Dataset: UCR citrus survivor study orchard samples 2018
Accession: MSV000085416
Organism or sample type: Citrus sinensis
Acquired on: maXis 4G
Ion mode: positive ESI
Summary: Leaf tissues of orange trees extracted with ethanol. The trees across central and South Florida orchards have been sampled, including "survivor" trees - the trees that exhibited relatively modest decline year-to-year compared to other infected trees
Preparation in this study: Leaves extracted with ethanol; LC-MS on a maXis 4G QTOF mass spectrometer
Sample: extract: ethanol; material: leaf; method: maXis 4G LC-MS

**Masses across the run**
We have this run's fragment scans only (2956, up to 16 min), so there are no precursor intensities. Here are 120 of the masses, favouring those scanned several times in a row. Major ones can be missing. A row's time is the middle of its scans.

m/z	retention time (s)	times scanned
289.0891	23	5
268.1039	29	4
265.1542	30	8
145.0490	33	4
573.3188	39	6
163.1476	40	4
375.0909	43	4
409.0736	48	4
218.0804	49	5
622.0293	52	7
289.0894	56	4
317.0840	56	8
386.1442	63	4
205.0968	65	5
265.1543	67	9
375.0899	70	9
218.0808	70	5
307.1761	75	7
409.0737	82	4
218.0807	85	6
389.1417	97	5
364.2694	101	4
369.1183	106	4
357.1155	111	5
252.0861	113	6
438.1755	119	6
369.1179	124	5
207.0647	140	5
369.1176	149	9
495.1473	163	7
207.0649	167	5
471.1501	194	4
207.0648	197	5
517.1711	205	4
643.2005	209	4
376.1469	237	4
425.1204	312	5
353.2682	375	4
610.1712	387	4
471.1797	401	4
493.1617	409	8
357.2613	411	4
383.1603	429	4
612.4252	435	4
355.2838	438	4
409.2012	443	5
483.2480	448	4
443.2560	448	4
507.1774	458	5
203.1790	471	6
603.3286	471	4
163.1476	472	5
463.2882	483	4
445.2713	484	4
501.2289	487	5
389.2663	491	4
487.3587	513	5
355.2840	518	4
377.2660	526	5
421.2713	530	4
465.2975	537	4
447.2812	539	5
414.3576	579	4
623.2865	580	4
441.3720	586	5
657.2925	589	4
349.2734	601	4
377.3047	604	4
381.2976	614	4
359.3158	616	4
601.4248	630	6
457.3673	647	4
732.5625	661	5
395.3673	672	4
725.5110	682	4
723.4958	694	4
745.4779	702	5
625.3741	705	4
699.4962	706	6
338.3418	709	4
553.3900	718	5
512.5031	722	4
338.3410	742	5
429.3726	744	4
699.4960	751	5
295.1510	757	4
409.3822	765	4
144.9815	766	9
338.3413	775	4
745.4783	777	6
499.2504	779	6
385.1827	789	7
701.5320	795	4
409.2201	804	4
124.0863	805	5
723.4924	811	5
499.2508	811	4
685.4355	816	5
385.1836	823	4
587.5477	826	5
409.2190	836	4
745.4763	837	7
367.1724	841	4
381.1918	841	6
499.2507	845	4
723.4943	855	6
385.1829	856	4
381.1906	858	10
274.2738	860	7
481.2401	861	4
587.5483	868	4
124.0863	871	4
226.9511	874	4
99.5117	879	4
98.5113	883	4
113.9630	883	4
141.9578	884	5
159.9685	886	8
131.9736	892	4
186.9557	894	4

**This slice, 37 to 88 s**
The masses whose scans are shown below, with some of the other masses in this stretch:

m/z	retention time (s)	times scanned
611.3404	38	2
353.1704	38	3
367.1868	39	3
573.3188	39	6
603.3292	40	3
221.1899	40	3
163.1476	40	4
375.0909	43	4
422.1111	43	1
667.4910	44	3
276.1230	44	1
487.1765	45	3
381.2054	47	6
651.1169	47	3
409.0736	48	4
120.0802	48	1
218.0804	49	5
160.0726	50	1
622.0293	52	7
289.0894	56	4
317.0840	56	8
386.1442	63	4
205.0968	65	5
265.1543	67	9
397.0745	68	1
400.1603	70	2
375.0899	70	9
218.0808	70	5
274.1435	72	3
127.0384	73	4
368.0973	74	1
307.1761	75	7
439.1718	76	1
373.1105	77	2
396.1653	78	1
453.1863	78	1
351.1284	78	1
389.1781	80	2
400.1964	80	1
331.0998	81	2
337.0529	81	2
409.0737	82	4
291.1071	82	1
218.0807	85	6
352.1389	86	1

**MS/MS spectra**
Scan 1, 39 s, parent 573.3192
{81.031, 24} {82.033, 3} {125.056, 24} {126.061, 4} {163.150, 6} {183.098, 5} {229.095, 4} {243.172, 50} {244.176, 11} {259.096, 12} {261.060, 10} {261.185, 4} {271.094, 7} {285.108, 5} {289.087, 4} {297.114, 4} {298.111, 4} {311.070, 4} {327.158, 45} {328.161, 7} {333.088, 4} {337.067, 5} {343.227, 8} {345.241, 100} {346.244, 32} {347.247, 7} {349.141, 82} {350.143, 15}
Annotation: Ion formula probably C34H46NaO6+.
Peak formulas, by exact mass: 81.031 C3H6NaO+; 125.056 C5H10NaO2+; 183.098 C8H16NaO3+; 243.172 C15H24NaO+; 259.096 C15H15O4+; 261.185 C17H25O2+; 271.094 C14H16NaO4+; 285.108 C15H18NaO4+; 327.158 C20H23O4+; 337.067 C17H14NaO6+; 343.227 C22H31O3+

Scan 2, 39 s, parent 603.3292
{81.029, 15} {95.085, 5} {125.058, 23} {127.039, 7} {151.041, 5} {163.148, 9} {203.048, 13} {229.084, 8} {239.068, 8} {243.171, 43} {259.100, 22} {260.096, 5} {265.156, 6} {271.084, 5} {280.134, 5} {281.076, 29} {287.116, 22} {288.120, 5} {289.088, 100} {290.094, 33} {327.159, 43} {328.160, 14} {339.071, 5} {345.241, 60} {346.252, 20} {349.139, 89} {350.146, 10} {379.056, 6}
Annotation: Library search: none. No formula scored well. Low-mass fragments fit 163.148 C12H19+, 127.039 C6H7O3+, 95.085 C7H11+.

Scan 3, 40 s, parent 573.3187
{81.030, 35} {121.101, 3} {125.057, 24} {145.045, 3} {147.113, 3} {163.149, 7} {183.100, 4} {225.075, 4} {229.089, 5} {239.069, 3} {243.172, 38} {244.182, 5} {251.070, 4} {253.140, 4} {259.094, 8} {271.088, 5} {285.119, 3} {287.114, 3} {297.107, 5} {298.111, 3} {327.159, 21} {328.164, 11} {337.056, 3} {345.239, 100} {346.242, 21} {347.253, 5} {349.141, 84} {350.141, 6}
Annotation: Ion formula probably C34H46NaO6+.
Peak formulas, by exact mass: 81.030 C3H6NaO+; 125.057 C5H10NaO2+; 183.100 C8H16NaO3+; 251.070 C16H11O3+; 259.094 C13H16NaO4+; 297.107 C16H18NaO4+; 327.159 C20H23O4+; 328.164 C18H25NaO4+•; 347.253 C20H36NaO3+

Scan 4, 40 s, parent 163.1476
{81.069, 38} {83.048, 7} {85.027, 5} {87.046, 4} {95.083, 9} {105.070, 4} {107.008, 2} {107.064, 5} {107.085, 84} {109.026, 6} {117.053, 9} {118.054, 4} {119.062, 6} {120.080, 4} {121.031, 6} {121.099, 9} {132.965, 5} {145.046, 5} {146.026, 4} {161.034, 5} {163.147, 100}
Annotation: The ion is C12H19+. This scan alone may not settle the call.
Peak formulas, by exact mass: 81.069 C6H9+ (loss of C6H10); 105.070 C8H9+ (loss of C4H10); 107.085 C8H11+ (loss of C4H8); 163.147 precursor

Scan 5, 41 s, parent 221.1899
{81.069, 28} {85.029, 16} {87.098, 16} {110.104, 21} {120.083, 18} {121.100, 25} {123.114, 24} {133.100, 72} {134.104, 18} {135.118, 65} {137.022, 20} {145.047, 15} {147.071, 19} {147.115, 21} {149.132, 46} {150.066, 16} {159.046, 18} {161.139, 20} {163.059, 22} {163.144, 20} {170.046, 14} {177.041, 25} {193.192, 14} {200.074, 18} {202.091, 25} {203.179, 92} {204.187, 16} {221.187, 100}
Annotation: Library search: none. No formula scored well. Mass differences fit H2O to 203.179. Low-mass fragments fit 149.132 C11H17+, 147.115 C11H15+, 133.100 C10H13+, 121.100 C9H13+, 81.069 C6H9+.

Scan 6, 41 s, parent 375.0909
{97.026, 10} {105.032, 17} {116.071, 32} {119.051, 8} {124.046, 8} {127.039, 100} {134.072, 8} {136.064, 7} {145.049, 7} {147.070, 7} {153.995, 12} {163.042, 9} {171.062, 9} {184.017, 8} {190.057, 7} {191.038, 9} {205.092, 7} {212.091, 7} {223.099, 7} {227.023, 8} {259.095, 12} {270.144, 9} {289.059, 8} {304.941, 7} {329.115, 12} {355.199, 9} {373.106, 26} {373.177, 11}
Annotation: Ion formula probably C15H19O11+. This scan alone may not settle the call. Much of the strong signal is not assigned to this ion.

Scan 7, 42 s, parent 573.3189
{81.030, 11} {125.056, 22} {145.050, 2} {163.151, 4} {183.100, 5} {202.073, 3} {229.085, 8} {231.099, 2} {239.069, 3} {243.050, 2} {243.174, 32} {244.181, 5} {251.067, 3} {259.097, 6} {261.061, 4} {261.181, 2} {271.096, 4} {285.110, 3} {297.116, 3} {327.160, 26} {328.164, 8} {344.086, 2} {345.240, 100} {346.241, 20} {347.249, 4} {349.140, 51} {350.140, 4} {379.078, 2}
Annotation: Ion formula probably C34H46NaO6+.
Peak formulas, by exact mass: 125.056 C5H10NaO2+; 183.100 C10H15O3+; 229.085 C14H13O3+; 243.174 C17H23O+; 259.097 C15H15O4+; 271.096 C16H15O4+; 327.160 C20H23O4+

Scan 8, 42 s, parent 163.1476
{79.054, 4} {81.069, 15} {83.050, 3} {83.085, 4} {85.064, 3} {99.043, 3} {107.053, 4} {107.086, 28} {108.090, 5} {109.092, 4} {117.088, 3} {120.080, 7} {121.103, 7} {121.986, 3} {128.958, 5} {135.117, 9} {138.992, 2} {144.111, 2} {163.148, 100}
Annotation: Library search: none. Tentative formulas, best first: C12H19+ 0.47. Mass differences fit C2H4 to 135.117, C4H8 to 107.086. Low-mass fragments fit 135.117 C10H15+, 107.086 C8H11+, 83.085 C6H11+, 81.069 C6H9+, 79.054 C6H7+.

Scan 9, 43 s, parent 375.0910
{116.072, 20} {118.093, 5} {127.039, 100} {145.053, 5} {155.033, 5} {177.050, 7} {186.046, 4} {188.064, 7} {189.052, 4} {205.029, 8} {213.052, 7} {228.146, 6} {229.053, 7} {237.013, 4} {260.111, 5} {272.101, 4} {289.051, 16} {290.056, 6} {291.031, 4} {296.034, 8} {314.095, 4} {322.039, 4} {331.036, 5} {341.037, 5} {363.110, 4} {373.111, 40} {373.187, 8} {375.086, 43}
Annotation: Ion formula probably C15H19O11+. This scan alone may not settle the call.
Peak formulas, by exact mass: 127.039 C6H7O3+; 155.033 C7H7O4+

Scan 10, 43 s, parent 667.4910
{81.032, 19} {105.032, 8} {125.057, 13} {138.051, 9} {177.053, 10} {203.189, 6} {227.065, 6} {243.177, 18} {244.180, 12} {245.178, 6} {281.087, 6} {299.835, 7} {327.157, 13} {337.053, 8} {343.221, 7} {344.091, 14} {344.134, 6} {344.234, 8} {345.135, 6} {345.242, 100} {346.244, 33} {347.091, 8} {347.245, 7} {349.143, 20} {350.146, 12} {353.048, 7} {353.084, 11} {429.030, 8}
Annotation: Ion formula probably C40H68NaO6+. This scan alone may not settle the call.
Peak formulas, by exact mass: 81.032 C3H6NaO+; 105.032 C7H5O+; 125.057 C5H10NaO2+; 177.053 C10H9O3+; 345.242 C22H33O3+

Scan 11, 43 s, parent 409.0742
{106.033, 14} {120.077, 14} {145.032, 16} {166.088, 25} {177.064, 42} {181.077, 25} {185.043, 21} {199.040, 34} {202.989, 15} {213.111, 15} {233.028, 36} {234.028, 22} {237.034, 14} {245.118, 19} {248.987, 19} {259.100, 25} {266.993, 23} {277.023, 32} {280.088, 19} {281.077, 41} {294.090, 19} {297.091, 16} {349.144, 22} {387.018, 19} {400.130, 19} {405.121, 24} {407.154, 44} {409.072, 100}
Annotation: Ion formula probably C16H18NaO11+. This scan alone may not settle the call. Much of the strong signal is not assigned to this ion.

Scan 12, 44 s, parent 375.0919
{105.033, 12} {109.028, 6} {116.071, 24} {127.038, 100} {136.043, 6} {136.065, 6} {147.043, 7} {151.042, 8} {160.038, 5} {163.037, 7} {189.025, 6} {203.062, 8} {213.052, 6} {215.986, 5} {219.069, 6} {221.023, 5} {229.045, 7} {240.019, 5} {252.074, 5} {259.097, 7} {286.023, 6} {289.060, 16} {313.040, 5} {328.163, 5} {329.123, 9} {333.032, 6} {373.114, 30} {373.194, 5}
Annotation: Ion formula probably C15H19O11+. This scan alone may not settle the call.
Peak formulas, by exact mass: 105.033 C7H5O+; 109.028 C6H5O2+; 127.038 C6H7O3+; 147.043 C9H7O2+

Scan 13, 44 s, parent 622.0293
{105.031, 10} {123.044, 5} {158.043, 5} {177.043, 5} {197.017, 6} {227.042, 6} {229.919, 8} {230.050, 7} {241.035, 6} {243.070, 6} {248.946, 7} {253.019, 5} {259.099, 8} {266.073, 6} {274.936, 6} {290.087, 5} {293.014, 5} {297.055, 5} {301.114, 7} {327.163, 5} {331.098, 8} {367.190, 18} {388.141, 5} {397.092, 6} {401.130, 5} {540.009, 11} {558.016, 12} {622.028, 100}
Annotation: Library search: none. No formula scored well. Low-mass fragments fit 123.044 C7H7O2+.

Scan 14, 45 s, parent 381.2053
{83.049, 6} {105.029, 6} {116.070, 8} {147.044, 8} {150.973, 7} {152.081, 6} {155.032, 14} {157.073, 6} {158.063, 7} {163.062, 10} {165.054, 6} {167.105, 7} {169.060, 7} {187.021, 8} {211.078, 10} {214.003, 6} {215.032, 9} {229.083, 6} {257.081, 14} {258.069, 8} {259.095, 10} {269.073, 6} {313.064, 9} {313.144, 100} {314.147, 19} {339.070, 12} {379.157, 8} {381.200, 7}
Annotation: Ion formula probably C24H29O4+.
Peak formulas, by exact mass: 83.049 C5H7O+; 147.044 C9H7O2+; 165.054 C9H9O3+; 215.032 C12H7O4+ (loss of C12H22); 257.081 C15H13O4+ (loss of C9H16); 259.095 C15H15O4+ (loss of C9H14); 313.144 C19H21O4+ (loss of C5H8)

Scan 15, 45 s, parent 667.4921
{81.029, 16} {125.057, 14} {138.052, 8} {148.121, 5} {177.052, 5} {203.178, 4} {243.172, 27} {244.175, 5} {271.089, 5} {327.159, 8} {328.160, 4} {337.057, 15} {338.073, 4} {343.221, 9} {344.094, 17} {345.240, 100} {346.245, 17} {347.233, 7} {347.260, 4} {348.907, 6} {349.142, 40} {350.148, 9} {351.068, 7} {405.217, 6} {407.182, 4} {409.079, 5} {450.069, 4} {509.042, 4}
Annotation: Ion formula probably C40H68NaO6+. This scan alone may not settle the call.
Peak formulas, by exact mass: 125.057 C5H10NaO2+; 177.052 C8H10NaO3+; 327.159 C20H23O4+; 343.221 C20H32NaO3+; 347.233 C23H32NaO+

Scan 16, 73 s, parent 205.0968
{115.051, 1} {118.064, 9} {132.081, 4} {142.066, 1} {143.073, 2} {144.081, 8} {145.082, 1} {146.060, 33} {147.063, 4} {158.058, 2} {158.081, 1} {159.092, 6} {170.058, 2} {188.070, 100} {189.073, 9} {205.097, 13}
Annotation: Tryptophan, C11H12N2O2, [M+H]+, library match (level 2). SMILES NC(Cc1c[nH]c2ccccc12)C(=O)O Could also be O=C(O)CNCc1c[nH]c2ccccc12. Class: Indoles and derivatives.
Peak formulas, by exact mass: 118.064 C8H8N+ (loss of C3H5NO2); 132.081 C9H10N+ (loss of C2H3NO2); 144.081 C10H10N+ (loss of CH3NO2); 146.060 C9H8NO+ (loss of C2H5NO); 159.092 C10H11N2+ (loss of CH2O2); 188.070 C11H10NO2+ (loss of NH3); 205.097 precursor

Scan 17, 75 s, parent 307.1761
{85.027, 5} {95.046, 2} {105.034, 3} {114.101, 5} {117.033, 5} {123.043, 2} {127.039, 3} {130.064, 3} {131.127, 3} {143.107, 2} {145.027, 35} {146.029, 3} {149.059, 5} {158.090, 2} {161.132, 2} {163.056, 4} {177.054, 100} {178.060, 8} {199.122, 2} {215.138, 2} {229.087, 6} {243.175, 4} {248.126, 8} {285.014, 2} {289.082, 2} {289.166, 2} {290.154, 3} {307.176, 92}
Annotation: Tentative: Feruloyl agmatine (C15H22N4O3, [M+H]+), COc1cc(C=CC(=O)NCCCCN=C(N)N)ccc1O, or a close isomer. Compound class: Phenylpropanoids and polyketides > Cinnamic acids and derivatives.
Peak formulas, by exact mass: 114.101 C5H12N3+ (loss of C10H11NO3); 117.033 C8H5O+ (loss of C7H18N4O2); 149.059 C9H9O2+ (loss of C6H14N4O); 177.054 C10H9O3+ (loss of C5H14N4); 307.176 precursor

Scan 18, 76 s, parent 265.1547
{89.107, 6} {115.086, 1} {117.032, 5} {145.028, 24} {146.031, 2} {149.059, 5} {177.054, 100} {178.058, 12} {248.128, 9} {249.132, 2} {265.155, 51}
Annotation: Level 2: Feruloylputrescine | C14H20N2O3 | [M+H]+ | c1(OC)cc(C=CC(=O)NCCCCN)ccc1O.
Peak formulas, by exact mass: 89.107 C4H13N2+ (piece *NCCCCN); 115.086 C5H11N2O+ (piece *C(=O)NCCCCN); 117.032 C8H5O+ (loss of C6H16N2O2); 145.028 C9H5O2+; 149.059 C9H9O2+ (piece *C=Cc1ccc(O)c(OC)c1); 177.054 C10H9O3+ feruloyl acylium; 248.128 C14H18NO3+ (loss of NH3); 265.155 precursor

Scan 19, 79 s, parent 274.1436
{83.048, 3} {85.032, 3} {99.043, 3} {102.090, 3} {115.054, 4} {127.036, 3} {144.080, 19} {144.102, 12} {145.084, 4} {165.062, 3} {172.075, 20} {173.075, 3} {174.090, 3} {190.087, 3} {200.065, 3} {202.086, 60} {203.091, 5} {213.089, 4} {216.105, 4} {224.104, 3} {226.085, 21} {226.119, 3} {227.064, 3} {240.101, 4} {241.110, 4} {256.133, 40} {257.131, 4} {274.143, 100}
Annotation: Likely formula C16H19NO3 ([M+H]+, ion C16H20NO3+). Class: Quinolines and derivatives.
Ranked candidates: COc1c(CC2OC2(C)C)c(=O)n(C)c2ccccc12 as [M+H]+: 0.14; Edulinine, COc1c(CC(O)C(C)(C)O)c(=O)n(C)c2ccccc12 as [M+H-H2O]+: 0.11; Orijanone, COc1c(CC(=O)C(C)C)c(=O)n(C)c2ccccc12 as [M+H]+: 0.11; COc1c2c(nc3c(C)cccc13)OC(C(C)(C)O)C2 as [M+H]+ (in silico): 0.06; none of these: 0.58
Peak formulas, by exact mass: 83.048 C5H7O+ (loss of C11H13NO2); 102.090 C5H12NO+ (loss of C11H8O2); 115.054 C9H7+ (loss of C7H13NO3); 144.080 C10H10N+ (loss of C6H10O3); 172.075 C11H10NO+ (loss of C5H10O2); 174.090 C11H12NO+ (loss of C5H8O2); 202.086 C12H12NO2+ (loss of C4H8O); 213.089 C14H13O2+ (loss of C2H7NO); 226.085 C14H12NO2+; 240.101 C15H14NO2+; 256.133 C16H18NO2+ (loss of H2O); 274.143 precursor

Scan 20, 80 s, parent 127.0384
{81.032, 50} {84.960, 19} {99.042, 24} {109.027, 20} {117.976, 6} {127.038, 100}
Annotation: The ion is C6H7O3+.
Peak formulas, by exact mass: 81.032 C5H5O+ (loss of CH2O2); 109.027 C6H5O2+ (loss of H2O); 127.038 precursor

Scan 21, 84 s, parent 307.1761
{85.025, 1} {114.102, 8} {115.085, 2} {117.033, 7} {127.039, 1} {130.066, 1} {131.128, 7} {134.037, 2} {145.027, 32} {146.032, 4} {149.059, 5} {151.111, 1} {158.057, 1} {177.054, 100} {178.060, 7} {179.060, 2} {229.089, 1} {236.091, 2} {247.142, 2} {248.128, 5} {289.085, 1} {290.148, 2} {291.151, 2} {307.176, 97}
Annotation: [M+H]+ of C15H22N4O3. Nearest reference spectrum Feruloyl agmatine, COc1cc(C=CC(=O)NCCCCN=C(N)N)ccc1O; the fit is partial, so an isomer is as likely.
Peak formulas, by exact mass: 114.102 C5H12N3+ (loss of C10H11NO3); 115.085 C5H11N2O+ (loss of C10H12N2O2); 117.033 C8H5O+ (loss of C7H18N4O2); 131.128 C5H15N4+ (loss of C10H8O3); 145.027 C9H5O2+ (loss of C6H18N4O); 149.059 C9H9O2+ (loss of C6H14N4O); 177.054 C10H9O3+ (loss of C5H14N4); 248.128 C14H18NO3+ (loss of CH5N3); 290.148 C15H20N3O3+ (loss of NH3); 307.176 precursor

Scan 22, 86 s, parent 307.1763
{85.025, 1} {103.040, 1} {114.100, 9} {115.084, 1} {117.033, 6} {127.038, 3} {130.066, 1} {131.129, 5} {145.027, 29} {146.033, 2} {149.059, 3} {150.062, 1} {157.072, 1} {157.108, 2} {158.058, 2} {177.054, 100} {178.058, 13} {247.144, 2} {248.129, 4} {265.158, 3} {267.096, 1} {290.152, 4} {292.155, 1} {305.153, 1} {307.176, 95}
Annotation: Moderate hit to Feruloyl agmatine, COc1cc(C=CC(=O)NCCCCN=C(N)N)ccc1O; C15H22N4O3 as [M+H]+. The formula is firmer than the structure. Belongs to Phenylpropanoids and polyketides > Cinnamic acids and derivatives.
Peak formulas, by exact mass: 117.033 C8H5O+ (loss of C7H18N4O2); 131.129 C5H15N4+ (loss of C10H8O3); 145.027 C9H5O2+ (loss of C6H18N4O); 149.059 C9H9O2+ (loss of C6H14N4O); 177.054 C10H9O3+ (loss of C5H14N4); 247.144 C14H19N2O2+ (loss of CH4N2O); 307.176 precursor

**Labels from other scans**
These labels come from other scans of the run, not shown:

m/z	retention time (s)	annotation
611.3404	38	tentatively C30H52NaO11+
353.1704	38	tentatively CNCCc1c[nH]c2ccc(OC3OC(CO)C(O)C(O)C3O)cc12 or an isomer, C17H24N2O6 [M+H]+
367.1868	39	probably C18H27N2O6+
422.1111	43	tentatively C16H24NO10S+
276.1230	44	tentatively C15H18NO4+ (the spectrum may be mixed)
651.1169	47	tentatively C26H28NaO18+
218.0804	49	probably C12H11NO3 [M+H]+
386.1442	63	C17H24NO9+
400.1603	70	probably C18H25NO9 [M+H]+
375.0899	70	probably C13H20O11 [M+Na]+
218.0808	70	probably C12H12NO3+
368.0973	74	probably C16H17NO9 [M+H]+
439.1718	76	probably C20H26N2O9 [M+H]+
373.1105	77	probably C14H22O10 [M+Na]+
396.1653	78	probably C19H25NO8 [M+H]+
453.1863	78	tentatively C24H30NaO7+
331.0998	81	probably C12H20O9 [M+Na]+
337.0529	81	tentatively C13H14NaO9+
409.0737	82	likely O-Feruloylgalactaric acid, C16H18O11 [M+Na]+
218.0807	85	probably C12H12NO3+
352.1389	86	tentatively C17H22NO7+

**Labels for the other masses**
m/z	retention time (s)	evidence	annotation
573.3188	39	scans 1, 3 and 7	tentatively C34H46NaO6+
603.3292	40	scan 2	unknown
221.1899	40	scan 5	unknown
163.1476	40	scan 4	probably C12H19+
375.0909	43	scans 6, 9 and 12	tentatively C15H19O11+ (the spectrum may be mixed)
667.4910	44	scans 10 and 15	tentatively C40H68NaO6+
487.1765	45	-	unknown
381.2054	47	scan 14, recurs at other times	tentatively C24H29O4+ (perhaps background, or a peak's tail)
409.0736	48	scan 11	tentatively C16H18NaO11+ (the spectrum may be mixed)
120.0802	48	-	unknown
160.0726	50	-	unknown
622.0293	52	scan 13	unknown
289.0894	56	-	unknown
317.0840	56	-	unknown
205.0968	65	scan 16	putatively Tryptophan or an isomer, C11H12N2O2 [M+H]+
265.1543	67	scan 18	putatively Feruloylputrescine, C14H20N2O3 [M+H]+
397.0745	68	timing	probably [M+2Na-H]+ of the molecule that gives 375.0899 (C13H20O11)
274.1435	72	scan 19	probably C16H19NO3 [M+H]+
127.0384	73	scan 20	C6H7O3+
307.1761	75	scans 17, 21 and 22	tentatively Feruloyl agmatine or an isomer, C15H22N4O3 [M+H]+
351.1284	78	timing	probably [M+H]+ of the molecule that gives 373.1105 (C14H22O10)
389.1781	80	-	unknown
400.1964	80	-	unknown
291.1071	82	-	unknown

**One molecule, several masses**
- At 70 s, 2 masses probably come from one molecule, C13H20O11: 375.0899 [M+Na]+ and 397.0745 [M+2Na-H]+.
- At 77 s, 2 masses probably come from one molecule, C14H22O10: 373.1105 [M+Na]+ and 351.1284 [M+H]+.